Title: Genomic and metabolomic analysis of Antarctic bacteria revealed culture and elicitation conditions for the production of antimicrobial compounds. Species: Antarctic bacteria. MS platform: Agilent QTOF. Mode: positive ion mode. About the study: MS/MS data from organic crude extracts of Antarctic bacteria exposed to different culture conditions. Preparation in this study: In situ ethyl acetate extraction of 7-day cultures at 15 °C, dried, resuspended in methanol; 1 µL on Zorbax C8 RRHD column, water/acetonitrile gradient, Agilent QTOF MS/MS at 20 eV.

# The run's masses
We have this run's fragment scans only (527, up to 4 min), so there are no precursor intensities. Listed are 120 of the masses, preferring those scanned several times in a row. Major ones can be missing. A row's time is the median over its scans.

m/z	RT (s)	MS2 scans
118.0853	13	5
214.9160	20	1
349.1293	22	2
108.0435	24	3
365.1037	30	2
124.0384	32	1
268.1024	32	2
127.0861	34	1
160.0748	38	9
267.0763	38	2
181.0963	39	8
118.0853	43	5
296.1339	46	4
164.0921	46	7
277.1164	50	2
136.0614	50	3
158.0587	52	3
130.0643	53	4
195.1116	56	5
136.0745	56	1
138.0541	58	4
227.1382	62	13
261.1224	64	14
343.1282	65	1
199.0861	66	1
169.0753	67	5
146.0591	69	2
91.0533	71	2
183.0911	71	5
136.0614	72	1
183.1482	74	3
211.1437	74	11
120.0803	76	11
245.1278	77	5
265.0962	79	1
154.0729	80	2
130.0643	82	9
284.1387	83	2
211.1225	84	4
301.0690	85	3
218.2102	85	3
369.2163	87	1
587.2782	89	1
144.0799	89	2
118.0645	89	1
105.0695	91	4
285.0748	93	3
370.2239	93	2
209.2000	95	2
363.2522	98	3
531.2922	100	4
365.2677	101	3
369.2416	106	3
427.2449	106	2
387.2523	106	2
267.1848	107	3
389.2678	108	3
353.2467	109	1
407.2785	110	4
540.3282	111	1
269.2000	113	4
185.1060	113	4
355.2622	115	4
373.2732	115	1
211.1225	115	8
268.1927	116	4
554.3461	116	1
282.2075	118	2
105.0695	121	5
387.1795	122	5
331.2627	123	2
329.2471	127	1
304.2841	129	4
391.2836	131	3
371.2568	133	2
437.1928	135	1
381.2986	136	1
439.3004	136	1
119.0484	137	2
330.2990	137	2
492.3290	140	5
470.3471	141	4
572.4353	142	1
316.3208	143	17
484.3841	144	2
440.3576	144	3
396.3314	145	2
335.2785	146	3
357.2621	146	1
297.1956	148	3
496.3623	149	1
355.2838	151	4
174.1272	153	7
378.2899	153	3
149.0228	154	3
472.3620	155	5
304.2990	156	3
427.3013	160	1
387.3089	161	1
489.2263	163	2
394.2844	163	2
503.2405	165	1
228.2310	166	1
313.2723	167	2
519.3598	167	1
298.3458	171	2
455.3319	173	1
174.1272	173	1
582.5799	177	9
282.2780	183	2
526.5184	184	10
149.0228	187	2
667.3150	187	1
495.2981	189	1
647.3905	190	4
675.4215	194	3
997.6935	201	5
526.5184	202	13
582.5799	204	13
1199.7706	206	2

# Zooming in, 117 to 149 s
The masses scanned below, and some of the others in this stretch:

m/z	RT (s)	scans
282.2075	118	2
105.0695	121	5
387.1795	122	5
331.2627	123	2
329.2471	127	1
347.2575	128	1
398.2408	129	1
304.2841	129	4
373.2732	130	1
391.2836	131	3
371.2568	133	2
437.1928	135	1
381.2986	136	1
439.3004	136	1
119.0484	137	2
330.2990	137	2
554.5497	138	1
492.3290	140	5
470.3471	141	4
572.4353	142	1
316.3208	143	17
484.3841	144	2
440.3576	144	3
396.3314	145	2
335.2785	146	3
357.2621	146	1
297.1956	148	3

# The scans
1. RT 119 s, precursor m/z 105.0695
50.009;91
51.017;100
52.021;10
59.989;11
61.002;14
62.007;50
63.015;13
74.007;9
Ion formula C8H9+; adduct and structure open. Much of the strong signal is not assigned to this ion.

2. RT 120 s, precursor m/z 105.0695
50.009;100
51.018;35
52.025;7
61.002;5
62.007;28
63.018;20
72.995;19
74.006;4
Ion formula C8H9+; adduct and structure open. Much of the strong signal is not assigned to this ion.

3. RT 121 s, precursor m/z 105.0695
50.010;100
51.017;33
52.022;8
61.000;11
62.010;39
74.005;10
Ion formula C8H9+; adduct and structure open. Much of the strong signal is not assigned to this ion.

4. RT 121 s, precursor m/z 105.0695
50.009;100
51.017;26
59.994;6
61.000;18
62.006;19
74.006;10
Ion formula C8H9+; adduct and structure open. Much of the strong signal is not assigned to this ion.

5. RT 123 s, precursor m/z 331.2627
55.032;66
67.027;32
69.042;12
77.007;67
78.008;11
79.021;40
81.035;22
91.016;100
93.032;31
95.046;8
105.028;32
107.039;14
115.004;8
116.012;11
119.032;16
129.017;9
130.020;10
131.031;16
Ion formula C22H35O2+; adduct and structure open. This scan alone may not settle the call. Much of the strong signal is not assigned to this ion.

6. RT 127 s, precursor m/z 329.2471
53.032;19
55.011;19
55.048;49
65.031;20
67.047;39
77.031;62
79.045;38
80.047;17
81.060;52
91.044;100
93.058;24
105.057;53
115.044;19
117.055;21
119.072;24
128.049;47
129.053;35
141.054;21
Ion formula C22H33O2+; adduct and structure open. This scan alone may not settle the call. Much of the strong signal is not assigned to this ion.

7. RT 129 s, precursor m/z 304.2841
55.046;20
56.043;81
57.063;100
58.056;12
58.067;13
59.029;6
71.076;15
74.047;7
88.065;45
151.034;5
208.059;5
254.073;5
Tentative composition C17H38NO3+. Another ion of the same compound would help confirm this. Much of the strong signal is not assigned to this ion.

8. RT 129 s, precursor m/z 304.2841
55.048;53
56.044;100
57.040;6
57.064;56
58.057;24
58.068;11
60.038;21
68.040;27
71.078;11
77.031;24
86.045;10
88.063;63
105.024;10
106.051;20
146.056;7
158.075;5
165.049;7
Tentative composition C17H38NO3+. Another ion of the same compound would help confirm this. Much of the strong signal is not assigned to this ion.

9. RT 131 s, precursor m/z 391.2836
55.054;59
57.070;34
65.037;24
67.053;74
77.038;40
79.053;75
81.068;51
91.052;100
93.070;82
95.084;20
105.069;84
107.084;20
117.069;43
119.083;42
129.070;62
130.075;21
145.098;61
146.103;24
Ion C24H39O4+, likely [M+H]+ of C24H38O4; structure open. (p = 0.73).
Peak formulas, by exact mass:
129.070: C10H9+
117.069: C9H9+
107.084: C8H11+
105.069: C8H9+
95.084: C7H11+
93.070: C7H9+
91.052: C7H7+
79.053: C6H7+
77.038: C6H5+
67.053: C5H7+
65.037: C5H5+
57.070: C4H9+
55.054: C4H7+

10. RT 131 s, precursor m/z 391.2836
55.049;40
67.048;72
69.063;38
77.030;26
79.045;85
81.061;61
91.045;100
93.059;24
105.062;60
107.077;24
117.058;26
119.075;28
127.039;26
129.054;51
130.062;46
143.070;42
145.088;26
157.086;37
Ion formula C24H39O4+; adduct and structure open. This scan alone may not settle the call. Much of the strong signal is not assigned to this ion.

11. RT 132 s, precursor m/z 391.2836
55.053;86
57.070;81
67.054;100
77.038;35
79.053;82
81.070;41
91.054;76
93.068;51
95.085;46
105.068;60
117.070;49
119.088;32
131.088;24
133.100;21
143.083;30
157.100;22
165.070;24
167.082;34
Ion C24H39O4+, likely [M+H]+ of C24H38O4; structure open. (p = 0.85).
Ranked candidates for C24H40O5 [M+H-H2O]+:
Butaprost, CCCC1(C(O)CC=CC2C(O)CC(=O)C2CCCCCCC(=O)OC)CCC1: 0.17
not listed: 0.83
Peak formulas, by exact mass:
165.070: C13H9+
157.100: C12H13+
133.100: C10H13+
117.070: C9H9+
105.068: C8H9+
95.085: C7H11+
91.054: C7H7+
81.070: C6H9+
79.053: C6H7+
77.038: C6H5+
67.054: C5H7+
57.070: C4H9+
55.053: C4H7+

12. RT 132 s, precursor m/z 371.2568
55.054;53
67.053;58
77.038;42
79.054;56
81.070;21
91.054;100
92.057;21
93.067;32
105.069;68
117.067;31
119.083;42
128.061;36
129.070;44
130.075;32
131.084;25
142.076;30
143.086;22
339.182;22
Ion C24H35O3+, likely [M+H]+ of C24H34O3; structure open. (p = 0.81).
Peak formulas, by exact mass:
143.086: C11H11+
131.084: C10H11+
129.070: C10H9+
105.069: C8H9+
91.054: C7H7+
81.070: C6H9+
79.054: C6H7+
77.038: C6H5+
67.053: C5H7+
55.054: C4H7+

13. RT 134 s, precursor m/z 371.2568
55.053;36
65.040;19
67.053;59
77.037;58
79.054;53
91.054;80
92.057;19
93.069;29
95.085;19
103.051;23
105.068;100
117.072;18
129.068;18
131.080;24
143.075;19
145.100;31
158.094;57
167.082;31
Ion C24H35O3+, likely [M+H]+ of C24H34O3; structure open. (p = 0.78). Class: Steroids and steroid derivatives.
Ranked candidates for C24H38O5 [M+H-2H2O]+:
Alfaprostol, COC(=O)CCCC=CCC1C(O)CC(O)C1C#CC(O)CCC1CCCCC1: 0.17
not listed: 0.83
Peak formulas, by exact mass:
145.100: C11H13+
129.068: C10H9+
105.068: C8H9+
95.085: C7H11+
93.069: C7H9+
91.054: C7H7+
79.054: C6H7+
77.037: C6H5+
67.053: C5H7+
55.053: C4H7+

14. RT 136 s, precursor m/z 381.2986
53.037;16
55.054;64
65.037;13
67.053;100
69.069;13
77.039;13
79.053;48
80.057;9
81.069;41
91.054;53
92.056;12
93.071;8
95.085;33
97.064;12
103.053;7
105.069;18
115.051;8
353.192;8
Tentative composition C23H41O4+. (p = 0.58).
Peak formulas, by exact mass:
105.069: C8H9+
103.053: C8H7+
97.064: C6H9O+
95.085: C7H11+
93.071: C7H9+
91.054: C7H7+
81.069: C6H9+
79.053: C6H7+
77.039: C6H5+
69.069: C5H9+
67.053: C5H7+
65.037: C5H5+
55.054: C4H7+
53.037: C4H5+

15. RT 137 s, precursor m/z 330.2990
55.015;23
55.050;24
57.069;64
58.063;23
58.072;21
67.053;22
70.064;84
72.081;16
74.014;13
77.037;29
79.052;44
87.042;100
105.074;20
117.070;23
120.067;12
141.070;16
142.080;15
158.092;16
Tentative composition C19H40NO3+. (p = 0.83).
Ranked candidates for C19H39NO3 [M+H]+:
Penaresidin A, CCC(C)C(O)CCCCCCCCCCC1NC(CO)C1O: 0.10
not listed: 0.90
Peak formulas, by exact mass:
117.070: C9H9+
87.042: C4H7O2+
77.037: C6H5+
72.081: C4H10N+
70.064: C4H8N+
67.053: C5H7+
57.069: C4H9+

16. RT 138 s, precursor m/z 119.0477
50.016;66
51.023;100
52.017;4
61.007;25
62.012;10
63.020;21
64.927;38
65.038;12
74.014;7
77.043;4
Ion C8H7O+, likely [M+H]+ of C8H6O; structure open. (p = 0.90).
Peak formulas, by exact mass:
65.038: C5H5+ loss of C3H2O
51.023: C4H3+ loss of C4H4O

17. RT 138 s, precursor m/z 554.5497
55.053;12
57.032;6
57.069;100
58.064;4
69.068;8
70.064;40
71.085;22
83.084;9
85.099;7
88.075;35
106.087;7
Tentative composition C35H72NO3+. (p = 0.88).
Peak formulas, by exact mass:
83.084: C6H11+
71.085: C5H11+
69.068: C5H9+
57.069: C4H9+
57.032: C3H5O+
55.053: C4H7+

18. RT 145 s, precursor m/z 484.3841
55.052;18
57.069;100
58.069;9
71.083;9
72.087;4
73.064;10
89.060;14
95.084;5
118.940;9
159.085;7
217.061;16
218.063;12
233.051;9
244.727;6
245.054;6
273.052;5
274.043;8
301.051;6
Ion C24H54NO8+, likely [M+NH4]+ of C24H50O8; structure open. (p = 0.84). Class: Organooxygen compounds.
Ranked candidates for C24H50O8 [M+NH4]+:
CCCCCCCCCCOCCOCCOCCOCCOCCOCCOCCO: 0.50
CC(C)CCCCCCCOCCOCCOCCOCCOCCOCCOCCO: 0.05
CCCCCCCCOCCOCCOCCOCCOCCOCCOCCOCC: 0.04
not listed: 0.41
Peak formulas, by exact mass:
95.084: C7H11+
89.060: C4H9O2+
73.064: C4H9O+
57.069: C4H9+

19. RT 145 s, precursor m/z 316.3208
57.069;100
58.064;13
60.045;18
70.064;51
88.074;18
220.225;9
Tentatively 2-[2-hydroxyethyl(pentadecyl)amino]ethanol, CCCCCCCCCCCCCCCN(CCO)CCO or a related isomer (C19H41NO2, [M+H]+). (p = 0.53). Class: Organonitrogen compounds.
Peak formulas, by exact mass:
88.074: C4H10NO+
70.064: C4H8N+
60.045: C2H6NO+
58.064: C3H8N+
57.069: C4H9+

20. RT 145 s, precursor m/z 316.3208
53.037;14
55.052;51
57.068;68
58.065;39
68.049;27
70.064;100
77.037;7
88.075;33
Tentatively 2-[2-hydroxyethyl(pentadecyl)amino]ethanol, CCCCCCCCCCCCCCCN(CCO)CCO or a related isomer (C19H41NO2, [M+H]+). (p = 0.54).
Peak formulas, by exact mass:
88.075: C4H10NO+
70.064: C4H8N+
68.049: C4H6N+
58.065: C3H8N+
57.068: C4H9+
53.037: C4H5+

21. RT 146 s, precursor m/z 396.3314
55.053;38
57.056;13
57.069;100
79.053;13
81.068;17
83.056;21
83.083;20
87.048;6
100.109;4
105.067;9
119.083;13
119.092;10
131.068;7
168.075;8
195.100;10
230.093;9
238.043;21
Ion C20H46NO6+, likely [M+NH4]+ of C20H42O6; structure open. (p = 0.71). Class: Organooxygen compounds. This scan alone may not settle the call.
Peak formulas, by exact mass:
81.068: C6H9+
79.053: C6H7+
57.069: C4H9+
55.053: C4H7+

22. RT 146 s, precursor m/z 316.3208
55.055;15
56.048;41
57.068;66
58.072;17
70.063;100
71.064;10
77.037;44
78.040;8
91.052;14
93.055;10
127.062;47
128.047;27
Tentative composition C19H42NO2+. This scan alone may not settle the call.

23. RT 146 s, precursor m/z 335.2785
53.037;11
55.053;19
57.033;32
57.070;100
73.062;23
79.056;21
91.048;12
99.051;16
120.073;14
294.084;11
Ion C18H39O5+, likely [M+H]+ of C18H38O5; structure open. This scan alone may not settle the call. (p = 0.92).
Ranked candidates for C18H38O5 [M+H]+:
2-[2-[2-(2-decoxyethoxy)ethoxy]ethoxy]ethanol, CCCCCCCCCCOCCOCCOCCOCCO: 0.42
2-[2-[2-[2-(3-methylnonoxy)ethoxy]ethoxy]ethoxy]ethanol, CCCCCCC(C)CCOCCOCCOCCOCCO: 0.05
not listed: 0.53
Peak formulas, by exact mass:
57.070: C4H9+
57.033: C3H5O+
55.053: C4H7+
53.037: C4H5+

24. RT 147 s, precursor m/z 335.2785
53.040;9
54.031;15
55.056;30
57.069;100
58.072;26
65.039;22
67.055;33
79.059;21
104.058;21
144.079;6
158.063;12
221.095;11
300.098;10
Ion C18H39O5+, likely [M+H]+ of C18H38O5; structure open. This scan alone may not settle the call. (p = 0.79).
Ranked candidates for C18H38O5 [M+H]+:
2-[2-[2-(2-decoxyethoxy)ethoxy]ethoxy]ethanol, CCCCCCCCCCOCCOCCOCCOCCO: 0.31
2-[2-(2-dodecylperoxyethoxy)ethoxy]ethanol, CCCCCCCCCCCCOOCCOCCOCCO: 0.03
not listed: 0.66
Peak formulas, by exact mass:
67.055: C5H7+
65.039: C5H5+
57.069: C4H9+
53.040: C4H5+

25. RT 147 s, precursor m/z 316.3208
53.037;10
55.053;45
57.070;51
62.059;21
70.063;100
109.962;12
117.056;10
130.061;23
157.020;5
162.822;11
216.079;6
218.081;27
Ion formula C19H42NO2+; adduct and structure open. This scan alone may not settle the call. Much of the strong signal is not assigned to this ion.

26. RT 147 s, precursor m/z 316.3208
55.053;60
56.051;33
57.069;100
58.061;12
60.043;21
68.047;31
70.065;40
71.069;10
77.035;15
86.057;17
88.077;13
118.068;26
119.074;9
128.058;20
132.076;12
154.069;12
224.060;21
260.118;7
Ion C19H42NO2+, likely [M+H]+ of C19H41NO2; structure open. (p = 0.79).
Ranked candidates:
3-[3-hydroxypropyl(tridecyl)amino]propan-1-ol, CCCCCCCCCCCCCN(CCCO)CCCO as [M+H]+: 0.43
Methyl stearate, CCCCCCCCCCCCCCCCCC(=O)OC as [M+NH4]+: 0.04
not listed: 0.53
Peak formulas, by exact mass:
88.077: C4H10NO+
70.065: C4H8N+
60.043: C2H6NO+
57.069: C4H9+
56.051: C3H6N+
55.053: C4H7+

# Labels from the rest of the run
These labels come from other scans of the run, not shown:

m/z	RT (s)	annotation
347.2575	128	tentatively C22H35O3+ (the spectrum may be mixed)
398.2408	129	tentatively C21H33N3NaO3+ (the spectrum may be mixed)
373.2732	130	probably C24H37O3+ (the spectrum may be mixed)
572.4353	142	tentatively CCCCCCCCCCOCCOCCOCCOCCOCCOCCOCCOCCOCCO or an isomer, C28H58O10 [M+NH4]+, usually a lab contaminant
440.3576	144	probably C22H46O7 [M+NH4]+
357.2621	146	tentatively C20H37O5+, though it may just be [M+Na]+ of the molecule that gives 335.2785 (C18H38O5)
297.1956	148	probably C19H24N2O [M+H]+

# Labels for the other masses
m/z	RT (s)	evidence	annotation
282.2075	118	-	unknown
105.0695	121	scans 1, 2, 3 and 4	probably C8H9+ (the spectrum may be mixed)
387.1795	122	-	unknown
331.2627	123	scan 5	probably C22H35O2+ (the spectrum may be mixed)
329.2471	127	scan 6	probably C22H33O2+ (the spectrum may be mixed)
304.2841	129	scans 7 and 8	tentatively C17H38NO3+ (the spectrum may be mixed)
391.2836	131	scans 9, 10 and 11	probably C24H38O4 [M+H]+
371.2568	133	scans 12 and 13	probably C24H34O3 [M+H]+
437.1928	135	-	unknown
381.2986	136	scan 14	tentatively C23H41O4+
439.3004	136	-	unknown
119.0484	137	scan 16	probably C8H6O [M+H]+
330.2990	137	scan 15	tentatively C19H40NO3+
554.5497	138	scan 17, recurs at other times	tentatively C35H72NO3+ (perhaps background, or a peak's tail)
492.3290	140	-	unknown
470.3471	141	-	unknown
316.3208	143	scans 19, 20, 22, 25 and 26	tentatively 2-[2-hydroxyethyl(pentadecyl)amino]ethanol or an isomer, C19H41NO2 [M+H]+, usually a lab contaminant
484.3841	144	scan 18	probably C24H50O8 [M+NH4]+
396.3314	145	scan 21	probably C20H42O6 [M+NH4]+
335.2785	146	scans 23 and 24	probably C18H38O5 [M+H]+